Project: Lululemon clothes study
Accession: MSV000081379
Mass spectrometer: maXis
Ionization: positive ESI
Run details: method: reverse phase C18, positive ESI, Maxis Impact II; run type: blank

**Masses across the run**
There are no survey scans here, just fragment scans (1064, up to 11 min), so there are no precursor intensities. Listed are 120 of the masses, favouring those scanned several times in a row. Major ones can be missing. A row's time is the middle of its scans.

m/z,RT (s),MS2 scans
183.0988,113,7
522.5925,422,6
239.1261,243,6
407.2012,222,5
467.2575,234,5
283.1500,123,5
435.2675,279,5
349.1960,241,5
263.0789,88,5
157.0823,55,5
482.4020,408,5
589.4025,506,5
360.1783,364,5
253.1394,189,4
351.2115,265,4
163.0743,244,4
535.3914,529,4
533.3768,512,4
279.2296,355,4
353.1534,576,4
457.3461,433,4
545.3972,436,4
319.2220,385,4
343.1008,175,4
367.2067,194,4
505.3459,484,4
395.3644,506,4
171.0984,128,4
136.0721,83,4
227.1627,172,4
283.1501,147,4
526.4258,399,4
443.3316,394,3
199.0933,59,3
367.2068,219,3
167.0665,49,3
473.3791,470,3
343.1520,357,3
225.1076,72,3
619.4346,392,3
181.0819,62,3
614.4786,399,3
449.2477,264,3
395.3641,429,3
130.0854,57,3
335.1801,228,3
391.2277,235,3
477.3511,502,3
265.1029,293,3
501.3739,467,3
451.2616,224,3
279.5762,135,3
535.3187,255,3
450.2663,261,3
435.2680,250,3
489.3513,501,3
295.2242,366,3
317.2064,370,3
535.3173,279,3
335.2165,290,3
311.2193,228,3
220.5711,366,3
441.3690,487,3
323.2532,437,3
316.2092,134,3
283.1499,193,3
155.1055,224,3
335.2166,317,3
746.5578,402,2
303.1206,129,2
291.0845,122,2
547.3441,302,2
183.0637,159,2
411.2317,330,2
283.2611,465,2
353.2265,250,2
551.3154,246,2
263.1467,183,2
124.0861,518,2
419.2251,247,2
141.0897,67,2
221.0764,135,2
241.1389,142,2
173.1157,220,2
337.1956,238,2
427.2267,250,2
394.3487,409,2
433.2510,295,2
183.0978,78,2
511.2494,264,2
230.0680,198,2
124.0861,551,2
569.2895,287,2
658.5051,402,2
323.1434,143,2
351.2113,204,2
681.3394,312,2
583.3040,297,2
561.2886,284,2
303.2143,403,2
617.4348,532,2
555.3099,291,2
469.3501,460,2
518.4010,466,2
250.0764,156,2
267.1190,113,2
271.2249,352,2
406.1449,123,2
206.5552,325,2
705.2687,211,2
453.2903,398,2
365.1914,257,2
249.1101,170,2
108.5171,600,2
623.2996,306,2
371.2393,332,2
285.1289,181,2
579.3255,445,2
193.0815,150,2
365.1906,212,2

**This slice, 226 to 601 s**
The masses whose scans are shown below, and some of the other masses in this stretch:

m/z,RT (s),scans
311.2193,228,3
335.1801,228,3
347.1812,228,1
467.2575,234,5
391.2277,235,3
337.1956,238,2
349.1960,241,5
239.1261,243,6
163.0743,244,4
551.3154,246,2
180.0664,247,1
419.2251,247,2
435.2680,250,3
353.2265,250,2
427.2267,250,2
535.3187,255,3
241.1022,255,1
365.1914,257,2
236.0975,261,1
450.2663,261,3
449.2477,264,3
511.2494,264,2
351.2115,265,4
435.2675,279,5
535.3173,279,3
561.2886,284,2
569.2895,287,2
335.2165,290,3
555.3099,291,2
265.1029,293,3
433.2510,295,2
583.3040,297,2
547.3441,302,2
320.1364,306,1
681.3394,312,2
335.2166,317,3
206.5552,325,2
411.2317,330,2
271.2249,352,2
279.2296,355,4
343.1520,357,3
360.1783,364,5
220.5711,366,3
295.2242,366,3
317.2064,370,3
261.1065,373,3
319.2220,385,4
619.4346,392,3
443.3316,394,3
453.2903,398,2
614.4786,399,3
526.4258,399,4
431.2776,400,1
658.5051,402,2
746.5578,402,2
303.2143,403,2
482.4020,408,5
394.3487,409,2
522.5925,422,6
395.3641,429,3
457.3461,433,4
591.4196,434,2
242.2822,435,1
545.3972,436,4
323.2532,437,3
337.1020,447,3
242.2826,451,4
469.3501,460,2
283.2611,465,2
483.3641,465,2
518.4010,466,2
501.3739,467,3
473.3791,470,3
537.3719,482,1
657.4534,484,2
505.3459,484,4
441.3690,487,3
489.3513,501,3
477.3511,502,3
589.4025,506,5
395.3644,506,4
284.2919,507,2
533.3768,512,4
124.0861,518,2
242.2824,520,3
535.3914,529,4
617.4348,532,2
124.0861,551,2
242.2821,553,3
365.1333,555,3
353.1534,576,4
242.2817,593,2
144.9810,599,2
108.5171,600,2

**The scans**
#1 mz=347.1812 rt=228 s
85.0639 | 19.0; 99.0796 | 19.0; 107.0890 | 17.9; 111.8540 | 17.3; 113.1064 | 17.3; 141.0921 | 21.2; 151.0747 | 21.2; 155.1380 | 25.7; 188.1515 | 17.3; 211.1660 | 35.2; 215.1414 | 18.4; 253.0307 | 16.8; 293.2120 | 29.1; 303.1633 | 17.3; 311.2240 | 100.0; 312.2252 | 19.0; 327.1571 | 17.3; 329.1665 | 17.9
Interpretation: Mass differences fit C5H8O4 to 215.1414. By mass alone: 113.1064 C6H13N2+. No formula scored well. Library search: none.

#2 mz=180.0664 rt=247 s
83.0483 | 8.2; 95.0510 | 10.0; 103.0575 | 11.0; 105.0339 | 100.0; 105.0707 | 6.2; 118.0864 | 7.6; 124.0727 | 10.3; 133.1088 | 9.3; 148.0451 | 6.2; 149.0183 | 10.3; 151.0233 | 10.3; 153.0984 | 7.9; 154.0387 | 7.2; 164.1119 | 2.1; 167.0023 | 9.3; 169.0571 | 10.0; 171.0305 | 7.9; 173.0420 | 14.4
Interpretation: Mass differences fit C2H5NO2 to 105.0339. Tentative formulas, best first: C9H10NO3+, score 0.50. The first would be C9H9NO3 as [M+H]+. Assuming C9H10NO3+: fragment formulas: 105.0707 C8H9+, 105.0339 C7H5O+, 95.0510 C6H7O+, 83.0483 C5H7O+. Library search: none.

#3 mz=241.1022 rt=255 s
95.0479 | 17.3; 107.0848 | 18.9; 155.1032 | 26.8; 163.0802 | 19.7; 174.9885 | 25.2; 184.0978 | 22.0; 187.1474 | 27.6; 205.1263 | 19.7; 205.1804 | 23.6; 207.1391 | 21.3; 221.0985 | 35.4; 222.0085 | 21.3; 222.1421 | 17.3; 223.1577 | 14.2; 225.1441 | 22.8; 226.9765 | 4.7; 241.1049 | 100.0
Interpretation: Mass differences fit HCl to 205.1263, C3H2O3 to 155.1032. No formula scored well. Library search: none.

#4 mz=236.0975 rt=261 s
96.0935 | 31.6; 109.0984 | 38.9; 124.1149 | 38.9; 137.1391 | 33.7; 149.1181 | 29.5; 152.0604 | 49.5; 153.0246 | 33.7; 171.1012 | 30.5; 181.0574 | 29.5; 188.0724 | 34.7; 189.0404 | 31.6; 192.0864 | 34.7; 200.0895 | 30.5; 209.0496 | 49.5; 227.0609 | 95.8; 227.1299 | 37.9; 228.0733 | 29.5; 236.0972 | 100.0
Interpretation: No formula scored well. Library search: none.

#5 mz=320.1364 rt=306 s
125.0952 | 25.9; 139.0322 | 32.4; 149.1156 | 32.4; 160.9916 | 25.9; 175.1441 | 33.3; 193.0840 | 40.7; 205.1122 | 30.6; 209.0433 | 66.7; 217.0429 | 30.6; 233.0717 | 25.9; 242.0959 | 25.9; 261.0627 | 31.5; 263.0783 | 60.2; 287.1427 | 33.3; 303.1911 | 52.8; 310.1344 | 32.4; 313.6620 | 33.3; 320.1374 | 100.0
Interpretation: Mass differences fit C3H9N to 261.0627. By mass alone: 149.1156 C7H17O3+. No formula scored well. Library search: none.

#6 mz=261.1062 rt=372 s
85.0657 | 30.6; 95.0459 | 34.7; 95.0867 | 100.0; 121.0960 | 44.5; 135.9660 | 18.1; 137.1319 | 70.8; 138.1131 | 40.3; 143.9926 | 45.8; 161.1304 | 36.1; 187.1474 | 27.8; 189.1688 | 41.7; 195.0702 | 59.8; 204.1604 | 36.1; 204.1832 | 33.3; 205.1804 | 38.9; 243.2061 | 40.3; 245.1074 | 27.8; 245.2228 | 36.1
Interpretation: Best ion formula, uncertain: C13H18NaO4+. Another ion of the same compound would help confirm this.

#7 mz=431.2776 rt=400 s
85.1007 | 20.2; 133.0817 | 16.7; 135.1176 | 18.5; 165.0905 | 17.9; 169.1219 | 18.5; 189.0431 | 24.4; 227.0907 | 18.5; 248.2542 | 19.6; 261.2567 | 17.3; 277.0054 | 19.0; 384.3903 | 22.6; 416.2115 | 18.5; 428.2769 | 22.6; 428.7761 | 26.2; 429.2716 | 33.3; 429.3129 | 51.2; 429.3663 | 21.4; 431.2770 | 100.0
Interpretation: By mass alone: 135.1176 C10H15+, 85.1007 C6H13+. No formula scored well. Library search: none.

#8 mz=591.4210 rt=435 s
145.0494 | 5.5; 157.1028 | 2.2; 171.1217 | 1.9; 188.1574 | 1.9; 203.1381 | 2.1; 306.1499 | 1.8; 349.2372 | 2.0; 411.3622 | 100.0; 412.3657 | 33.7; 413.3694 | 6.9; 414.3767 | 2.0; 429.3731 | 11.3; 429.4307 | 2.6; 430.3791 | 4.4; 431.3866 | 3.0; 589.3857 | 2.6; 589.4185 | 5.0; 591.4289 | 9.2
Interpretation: [M+H]+ of C35H58O7; a weak lead is CCC(CCC(C)C1CCC2C3C(=O)C=C4CC(OC5OC(CO)C(O)C(O)C5O)CCC4(C)C3CCC12C)C(C)C or something close to it. (p = 0.58). Likely class: Steroids and steroid derivatives.
Assigned peaks:
145.0494 C6H9O4+
411.3622 C29H47O+ (loss of C6H12O6)
429.3731 C29H49O2+ (loss of C6H10O5)
591.4289 C35H59O7+ (precursor)

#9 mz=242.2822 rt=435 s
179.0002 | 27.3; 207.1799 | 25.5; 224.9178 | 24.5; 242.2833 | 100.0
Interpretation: Best ion formula, uncertain: C16H36N+. This scan alone may not settle the call.

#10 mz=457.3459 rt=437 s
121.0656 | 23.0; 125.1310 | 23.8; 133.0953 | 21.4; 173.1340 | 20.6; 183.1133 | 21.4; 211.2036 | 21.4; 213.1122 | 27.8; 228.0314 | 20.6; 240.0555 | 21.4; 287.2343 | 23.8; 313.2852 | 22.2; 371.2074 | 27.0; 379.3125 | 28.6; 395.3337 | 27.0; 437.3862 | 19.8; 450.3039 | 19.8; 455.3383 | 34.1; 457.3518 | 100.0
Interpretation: Best ion formula, uncertain: C24H50NaO6+. Another ion of the same compound would help confirm this.

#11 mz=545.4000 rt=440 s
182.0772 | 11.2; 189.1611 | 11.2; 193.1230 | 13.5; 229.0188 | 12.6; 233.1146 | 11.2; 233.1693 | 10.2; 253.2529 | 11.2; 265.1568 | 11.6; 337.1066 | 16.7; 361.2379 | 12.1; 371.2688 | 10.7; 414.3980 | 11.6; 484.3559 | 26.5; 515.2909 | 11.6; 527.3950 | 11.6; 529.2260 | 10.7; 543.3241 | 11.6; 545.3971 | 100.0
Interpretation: Best ion formula, uncertain: C28H58NaO8+. Another ion of the same compound would help confirm this.

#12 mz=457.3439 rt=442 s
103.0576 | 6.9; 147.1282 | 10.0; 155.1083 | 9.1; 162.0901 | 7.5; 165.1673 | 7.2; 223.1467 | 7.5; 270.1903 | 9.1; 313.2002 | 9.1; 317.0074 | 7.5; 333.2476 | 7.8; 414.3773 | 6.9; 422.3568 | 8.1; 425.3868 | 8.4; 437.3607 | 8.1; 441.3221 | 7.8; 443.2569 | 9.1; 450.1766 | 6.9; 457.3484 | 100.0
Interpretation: Best ion formula, uncertain: C24H50NaO6+. Another ion of the same compound would help confirm this.

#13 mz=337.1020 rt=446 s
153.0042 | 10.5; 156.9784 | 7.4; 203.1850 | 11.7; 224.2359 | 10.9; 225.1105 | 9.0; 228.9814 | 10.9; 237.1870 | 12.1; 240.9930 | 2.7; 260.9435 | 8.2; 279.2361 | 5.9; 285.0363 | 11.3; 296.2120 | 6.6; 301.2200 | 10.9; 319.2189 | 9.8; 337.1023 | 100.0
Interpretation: Best ion formula, uncertain: C18H18NaO5+. Another ion of the same compound would help confirm this.

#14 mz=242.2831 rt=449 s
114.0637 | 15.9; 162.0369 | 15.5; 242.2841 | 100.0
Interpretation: Best ion formula, uncertain: C16H36N+. This scan alone may not settle the call.

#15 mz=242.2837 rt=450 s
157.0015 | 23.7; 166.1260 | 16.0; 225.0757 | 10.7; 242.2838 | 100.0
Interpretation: Best ion formula, uncertain: C16H36N+.

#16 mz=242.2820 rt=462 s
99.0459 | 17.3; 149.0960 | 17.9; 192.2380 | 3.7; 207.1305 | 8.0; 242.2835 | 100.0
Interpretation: Best ion formula, uncertain: C16H36N+. This scan alone may not settle the call.

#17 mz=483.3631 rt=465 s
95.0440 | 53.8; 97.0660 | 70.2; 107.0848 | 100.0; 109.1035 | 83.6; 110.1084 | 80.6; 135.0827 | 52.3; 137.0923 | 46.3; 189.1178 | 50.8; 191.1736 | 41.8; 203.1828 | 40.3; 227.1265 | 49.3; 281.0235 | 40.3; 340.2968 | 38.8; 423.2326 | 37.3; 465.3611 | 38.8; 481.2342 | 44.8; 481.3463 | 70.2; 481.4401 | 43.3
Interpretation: Best ion formula, uncertain: C28H51O6+. Another ion of the same compound would help confirm this. Some main peaks are unassigned, so the spectrum may be mixed.

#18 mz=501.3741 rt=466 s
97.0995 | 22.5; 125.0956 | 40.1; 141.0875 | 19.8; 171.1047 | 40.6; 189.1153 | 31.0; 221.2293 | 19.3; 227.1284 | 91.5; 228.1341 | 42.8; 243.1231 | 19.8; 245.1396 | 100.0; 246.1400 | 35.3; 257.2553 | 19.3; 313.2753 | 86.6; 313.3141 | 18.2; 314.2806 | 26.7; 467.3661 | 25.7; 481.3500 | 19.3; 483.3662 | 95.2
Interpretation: Best ion formula, uncertain: C28H53O7+.

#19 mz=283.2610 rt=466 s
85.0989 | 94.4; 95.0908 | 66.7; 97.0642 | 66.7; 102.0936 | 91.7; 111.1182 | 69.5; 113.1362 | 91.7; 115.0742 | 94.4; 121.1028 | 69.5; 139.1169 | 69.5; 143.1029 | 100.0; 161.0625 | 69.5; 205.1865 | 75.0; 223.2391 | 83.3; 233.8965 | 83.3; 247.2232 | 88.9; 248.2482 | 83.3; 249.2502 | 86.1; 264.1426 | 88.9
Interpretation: The ion is C18H35O2+. This scan alone may not settle the call. Some main peaks are unassigned, so the spectrum may be mixed.

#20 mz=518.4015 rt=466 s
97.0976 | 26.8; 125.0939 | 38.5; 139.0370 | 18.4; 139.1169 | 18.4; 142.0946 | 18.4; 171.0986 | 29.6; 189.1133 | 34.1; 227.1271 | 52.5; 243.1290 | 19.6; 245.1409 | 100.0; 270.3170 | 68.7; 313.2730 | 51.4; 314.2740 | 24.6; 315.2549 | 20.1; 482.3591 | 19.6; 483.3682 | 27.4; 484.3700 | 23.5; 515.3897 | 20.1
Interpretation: The ion is C28H56NO7+. (p = 0.98). Likely class: Glycerolipids. This scan alone may not settle the call.
Assigned peaks:
189.1133 C9H17O4+
227.1271 C12H19O4+
270.3170 C18H40N+
313.2730 C19H37O3+
315.2549 C18H35O4+
483.3682 C28H51O6+ (loss of H2O + NH3)

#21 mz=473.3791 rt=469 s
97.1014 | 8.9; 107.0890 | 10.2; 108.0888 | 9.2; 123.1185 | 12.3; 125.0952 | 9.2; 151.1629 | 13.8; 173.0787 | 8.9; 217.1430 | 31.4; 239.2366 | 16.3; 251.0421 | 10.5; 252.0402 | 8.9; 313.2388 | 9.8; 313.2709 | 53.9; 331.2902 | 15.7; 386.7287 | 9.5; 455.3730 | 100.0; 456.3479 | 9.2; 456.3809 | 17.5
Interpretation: Best ion formula, uncertain: C27H53O6+.
Assigned peaks:
97.1014 C7H13+
123.1185 C9H15+
125.0952 C8H13O+
217.1430 C11H21O4+
239.2366 C16H31O+
313.2388 C18H33O4+ (loss of C9H20O2)
313.2709 C19H37O3+ (loss of C8H16O3)
455.3730 C27H51O5+ (loss of H2O)

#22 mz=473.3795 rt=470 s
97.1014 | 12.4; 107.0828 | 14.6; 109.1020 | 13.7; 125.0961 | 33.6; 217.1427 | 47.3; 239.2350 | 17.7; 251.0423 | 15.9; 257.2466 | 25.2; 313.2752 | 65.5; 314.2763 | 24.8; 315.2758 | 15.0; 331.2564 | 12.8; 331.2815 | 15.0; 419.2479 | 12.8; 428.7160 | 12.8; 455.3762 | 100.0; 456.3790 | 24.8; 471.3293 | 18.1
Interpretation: Best ion formula, uncertain: C27H53O6+.
Assigned peaks:
97.1014 C7H13+
109.1020 C8H13+
125.0961 C8H13O+
217.1427 C11H21O4+
239.2350 C16H31O+
257.2466 C16H33O2+
313.2752 C19H37O3+ (loss of C8H16O3)
331.2815 C19H39O4+ (loss of C8H14O2)
455.3762 C27H51O5+ (loss of H2O)

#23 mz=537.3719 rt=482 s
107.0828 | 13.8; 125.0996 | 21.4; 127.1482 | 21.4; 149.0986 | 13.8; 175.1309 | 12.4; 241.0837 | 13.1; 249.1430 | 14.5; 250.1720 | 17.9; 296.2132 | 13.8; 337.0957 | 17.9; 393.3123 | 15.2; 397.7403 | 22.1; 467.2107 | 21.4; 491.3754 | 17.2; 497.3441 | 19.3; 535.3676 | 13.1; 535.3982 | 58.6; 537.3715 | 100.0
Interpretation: By mass alone: 127.1482 C9H19+. No formula scored well. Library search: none.

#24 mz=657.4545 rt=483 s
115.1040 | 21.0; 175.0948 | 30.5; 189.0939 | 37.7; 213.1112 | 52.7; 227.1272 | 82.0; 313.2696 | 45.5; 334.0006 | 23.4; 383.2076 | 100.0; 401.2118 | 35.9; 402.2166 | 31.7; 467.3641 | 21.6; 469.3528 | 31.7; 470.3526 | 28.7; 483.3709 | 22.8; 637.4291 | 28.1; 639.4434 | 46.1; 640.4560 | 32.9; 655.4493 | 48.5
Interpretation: Best ion formula, uncertain: C36H65O10+. This scan alone may not settle the call.

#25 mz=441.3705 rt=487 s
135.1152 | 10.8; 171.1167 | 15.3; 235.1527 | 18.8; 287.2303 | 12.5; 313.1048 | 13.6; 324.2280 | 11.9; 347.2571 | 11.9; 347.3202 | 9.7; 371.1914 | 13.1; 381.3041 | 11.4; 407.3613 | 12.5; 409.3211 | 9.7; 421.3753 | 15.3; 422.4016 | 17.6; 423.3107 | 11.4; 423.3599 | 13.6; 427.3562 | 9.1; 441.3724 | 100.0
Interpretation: Best ion formula, uncertain: C30H49O2+. This scan alone may not settle the call.

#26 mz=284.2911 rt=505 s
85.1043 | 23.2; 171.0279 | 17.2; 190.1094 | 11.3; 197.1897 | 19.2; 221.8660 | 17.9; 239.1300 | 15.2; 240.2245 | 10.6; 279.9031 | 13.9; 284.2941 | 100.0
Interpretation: Best ion formula, uncertain: C18H38NO+. This scan alone may not settle the call.

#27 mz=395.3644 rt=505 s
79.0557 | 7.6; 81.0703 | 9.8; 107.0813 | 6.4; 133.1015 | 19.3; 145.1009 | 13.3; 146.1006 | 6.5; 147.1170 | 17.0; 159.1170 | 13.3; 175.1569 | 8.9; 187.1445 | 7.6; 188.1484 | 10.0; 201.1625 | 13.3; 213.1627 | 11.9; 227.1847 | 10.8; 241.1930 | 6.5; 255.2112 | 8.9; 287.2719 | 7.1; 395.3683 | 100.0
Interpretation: Best ion formula, uncertain: C29H47+. This scan alone may not settle the call. (p = 0.78).
Possible structures for C29H46 [M+H]+ (probability):
CCC(C=CC(C)C1CCC2C3CC=C4CC=CCC4(C)C3CCC12C)C(C)C (0.09)
CCC(C=CC(C)C1CCC2C3C=CC45CC4CCC5(C)C3CCC12C)C(C)C (0.07)
CCC(C=CC(C)C1CCC2C3CC=C4C=CCCC4(C)C3CCC12C)C(C)C (0.06)
CC=C(CCC(C)C1CCC2C3CC=C4C=CCCC4(C)C3CCC12C)C(C)C (0.03)
none of these (0.75)
Assigned peaks:
79.0557 C6H7+
81.0703 C6H9+
133.1015 C10H13+
145.1009 C11H13+
147.1170 C11H15+
159.1170 C12H15+
201.1625 C15H21+ (loss of C14H26)
213.1627 C16H21+ (loss of C13H26)
241.1930 C18H25+ (loss of C11H22)
255.2112 C19H27+ (loss of C10H20)
287.2719 C21H35+ (loss of C8H12)
395.3683 C29H47+ (precursor)

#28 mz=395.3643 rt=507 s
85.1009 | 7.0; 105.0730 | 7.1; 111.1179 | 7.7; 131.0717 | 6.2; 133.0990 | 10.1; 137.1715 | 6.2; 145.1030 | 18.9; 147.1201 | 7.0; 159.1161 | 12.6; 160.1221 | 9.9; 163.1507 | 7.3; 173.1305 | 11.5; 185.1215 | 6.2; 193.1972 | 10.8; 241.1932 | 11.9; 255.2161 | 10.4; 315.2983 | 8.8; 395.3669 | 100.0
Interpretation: Best ion formula, uncertain: C29H47+. This scan alone may not settle the call.

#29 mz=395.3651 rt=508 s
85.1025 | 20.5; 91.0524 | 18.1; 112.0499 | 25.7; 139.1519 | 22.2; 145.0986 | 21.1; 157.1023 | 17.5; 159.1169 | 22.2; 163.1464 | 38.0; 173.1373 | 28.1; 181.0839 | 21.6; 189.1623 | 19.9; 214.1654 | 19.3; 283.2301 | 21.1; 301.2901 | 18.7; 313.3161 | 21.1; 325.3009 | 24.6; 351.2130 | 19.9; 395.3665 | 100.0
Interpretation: Best ion formula, uncertain: C29H47+. This scan alone may not settle the call.

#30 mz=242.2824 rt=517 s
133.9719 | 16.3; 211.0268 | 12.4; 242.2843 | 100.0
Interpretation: Best ion formula, uncertain: C16H36N+. This scan alone may not settle the call.

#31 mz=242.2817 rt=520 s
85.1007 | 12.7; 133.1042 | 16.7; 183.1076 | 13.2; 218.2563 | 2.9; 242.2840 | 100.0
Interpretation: Best ion formula, uncertain: C16H36N+.

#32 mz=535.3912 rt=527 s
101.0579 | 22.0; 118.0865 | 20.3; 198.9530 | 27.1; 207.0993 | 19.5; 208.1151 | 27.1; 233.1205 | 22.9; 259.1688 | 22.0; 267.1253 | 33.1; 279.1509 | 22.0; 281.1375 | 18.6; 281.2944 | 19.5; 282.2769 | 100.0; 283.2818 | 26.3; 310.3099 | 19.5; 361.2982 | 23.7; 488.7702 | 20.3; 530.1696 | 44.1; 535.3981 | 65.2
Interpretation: By mass alone: 118.0865 C5H12NO2+. No formula scored well. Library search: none.

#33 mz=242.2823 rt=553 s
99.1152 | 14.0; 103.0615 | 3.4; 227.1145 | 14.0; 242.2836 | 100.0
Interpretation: Best ion formula, uncertain: C16H36N+.

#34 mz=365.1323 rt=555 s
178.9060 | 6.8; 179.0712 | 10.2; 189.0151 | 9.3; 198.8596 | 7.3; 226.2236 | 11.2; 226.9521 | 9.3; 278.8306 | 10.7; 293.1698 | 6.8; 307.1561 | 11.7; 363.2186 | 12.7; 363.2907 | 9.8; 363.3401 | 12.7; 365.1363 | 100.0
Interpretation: Best ion formula, uncertain: C20H22NaO5+. Another ion of the same compound would help confirm this.

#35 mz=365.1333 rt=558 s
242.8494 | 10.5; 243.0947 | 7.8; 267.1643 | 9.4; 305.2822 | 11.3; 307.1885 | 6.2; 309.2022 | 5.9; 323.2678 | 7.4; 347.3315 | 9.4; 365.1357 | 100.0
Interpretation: Best ion formula, uncertain: C20H22NaO5+. Another ion of the same compound would help confirm this.

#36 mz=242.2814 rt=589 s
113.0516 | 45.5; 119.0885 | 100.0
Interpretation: Best ion formula, uncertain: C16H36N+. This scan alone may not settle the call.

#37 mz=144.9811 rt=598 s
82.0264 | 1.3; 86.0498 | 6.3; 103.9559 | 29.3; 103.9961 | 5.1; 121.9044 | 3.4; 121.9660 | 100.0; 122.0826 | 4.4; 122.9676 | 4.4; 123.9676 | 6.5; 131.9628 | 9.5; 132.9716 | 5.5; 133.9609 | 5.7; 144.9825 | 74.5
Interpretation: Best ion formula, uncertain: C5H2N2NaS+. This scan alone may not settle the call. Some main peaks are unassigned, so the spectrum may be mixed.

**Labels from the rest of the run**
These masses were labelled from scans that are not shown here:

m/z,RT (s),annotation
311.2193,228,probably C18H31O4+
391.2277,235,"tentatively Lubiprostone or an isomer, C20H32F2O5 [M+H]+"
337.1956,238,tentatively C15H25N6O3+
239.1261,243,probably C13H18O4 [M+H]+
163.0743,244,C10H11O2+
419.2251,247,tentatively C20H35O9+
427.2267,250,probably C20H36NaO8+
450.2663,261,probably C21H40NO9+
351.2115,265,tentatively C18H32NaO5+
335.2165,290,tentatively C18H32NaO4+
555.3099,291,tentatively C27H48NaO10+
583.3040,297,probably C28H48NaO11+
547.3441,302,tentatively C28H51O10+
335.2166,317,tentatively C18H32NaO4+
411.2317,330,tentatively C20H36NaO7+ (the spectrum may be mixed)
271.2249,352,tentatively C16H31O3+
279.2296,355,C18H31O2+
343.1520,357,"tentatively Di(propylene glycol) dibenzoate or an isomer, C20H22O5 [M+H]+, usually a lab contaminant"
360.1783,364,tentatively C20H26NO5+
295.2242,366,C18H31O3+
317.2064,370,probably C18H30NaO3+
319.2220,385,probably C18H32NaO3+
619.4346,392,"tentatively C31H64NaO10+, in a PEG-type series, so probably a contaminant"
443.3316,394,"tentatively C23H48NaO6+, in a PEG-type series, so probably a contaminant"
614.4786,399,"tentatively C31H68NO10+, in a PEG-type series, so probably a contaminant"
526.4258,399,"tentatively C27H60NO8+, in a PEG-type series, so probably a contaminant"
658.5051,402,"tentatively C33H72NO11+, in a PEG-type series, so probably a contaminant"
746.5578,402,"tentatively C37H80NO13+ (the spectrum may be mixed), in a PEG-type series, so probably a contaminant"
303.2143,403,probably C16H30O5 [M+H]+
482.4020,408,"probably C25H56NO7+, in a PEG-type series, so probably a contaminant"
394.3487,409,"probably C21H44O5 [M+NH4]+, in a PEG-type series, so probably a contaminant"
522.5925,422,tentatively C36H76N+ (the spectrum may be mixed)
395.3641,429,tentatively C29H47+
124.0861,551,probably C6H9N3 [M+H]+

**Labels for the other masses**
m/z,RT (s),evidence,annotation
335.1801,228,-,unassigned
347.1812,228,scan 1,unassigned
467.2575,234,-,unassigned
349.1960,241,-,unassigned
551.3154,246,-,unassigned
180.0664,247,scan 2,unassigned
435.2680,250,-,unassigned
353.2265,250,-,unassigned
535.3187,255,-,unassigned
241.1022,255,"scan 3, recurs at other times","unassigned (perhaps background, or a peak's tail)"
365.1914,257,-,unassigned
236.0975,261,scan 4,unassigned
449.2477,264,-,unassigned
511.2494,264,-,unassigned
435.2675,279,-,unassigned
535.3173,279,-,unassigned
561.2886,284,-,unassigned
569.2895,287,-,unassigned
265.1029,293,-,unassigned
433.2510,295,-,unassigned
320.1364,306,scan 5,unassigned
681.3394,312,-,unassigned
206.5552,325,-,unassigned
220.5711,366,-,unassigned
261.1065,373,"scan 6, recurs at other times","tentatively C13H18NaO4+ (perhaps background, or a peak's tail)"
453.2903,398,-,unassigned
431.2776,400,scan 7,unassigned
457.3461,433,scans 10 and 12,"tentatively C24H50NaO6+, in a PEG-type series, so probably a contaminant"
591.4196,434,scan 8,"tentatively CCC(CCC(C)C1CCC2C3C(=O)C=C4CC(OC5OC(CO)C(O)C(O)C5O)CCC4(C)C3CCC12C)C(C)C or an isomer, C35H58O7 [M+H]+"
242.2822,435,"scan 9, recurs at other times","tentatively C16H36N+ (perhaps background, or a peak's tail)"
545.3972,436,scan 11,"tentatively C28H58NaO8+, in a PEG-type series, so probably a contaminant"
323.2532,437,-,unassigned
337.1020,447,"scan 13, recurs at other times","tentatively C18H18NaO5+ (perhaps background, or a peak's tail)"
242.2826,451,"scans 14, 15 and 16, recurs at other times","tentatively C16H36N+ (perhaps background, or a peak's tail)"
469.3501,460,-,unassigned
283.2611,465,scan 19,probably C18H35O2+ (the spectrum may be mixed)
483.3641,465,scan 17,tentatively C28H51O6+ (the spectrum may be mixed)
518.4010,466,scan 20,probably C28H56NO7+
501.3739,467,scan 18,tentatively C28H53O7+
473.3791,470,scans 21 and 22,tentatively C27H53O6+
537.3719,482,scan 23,unassigned
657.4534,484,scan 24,tentatively C36H65O10+
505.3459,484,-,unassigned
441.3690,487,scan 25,tentatively C30H49O2+
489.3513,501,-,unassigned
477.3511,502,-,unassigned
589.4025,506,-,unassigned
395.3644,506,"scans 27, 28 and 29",tentatively C29H47+
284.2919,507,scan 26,tentatively C18H38NO+
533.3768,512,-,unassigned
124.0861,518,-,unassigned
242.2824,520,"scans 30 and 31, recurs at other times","tentatively C16H36N+ (perhaps background, or a peak's tail)"
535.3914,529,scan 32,unassigned
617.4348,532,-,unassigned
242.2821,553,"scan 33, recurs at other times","tentatively C16H36N+ (perhaps background, or a peak's tail)"
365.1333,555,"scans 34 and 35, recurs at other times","tentatively C20H22NaO5+ (perhaps background, or a peak's tail)"
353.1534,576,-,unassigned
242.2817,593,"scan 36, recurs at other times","tentatively C16H36N+ (perhaps background, or a peak's tail)"
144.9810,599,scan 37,tentatively C5H2N2NaS+ (the spectrum may be mixed)
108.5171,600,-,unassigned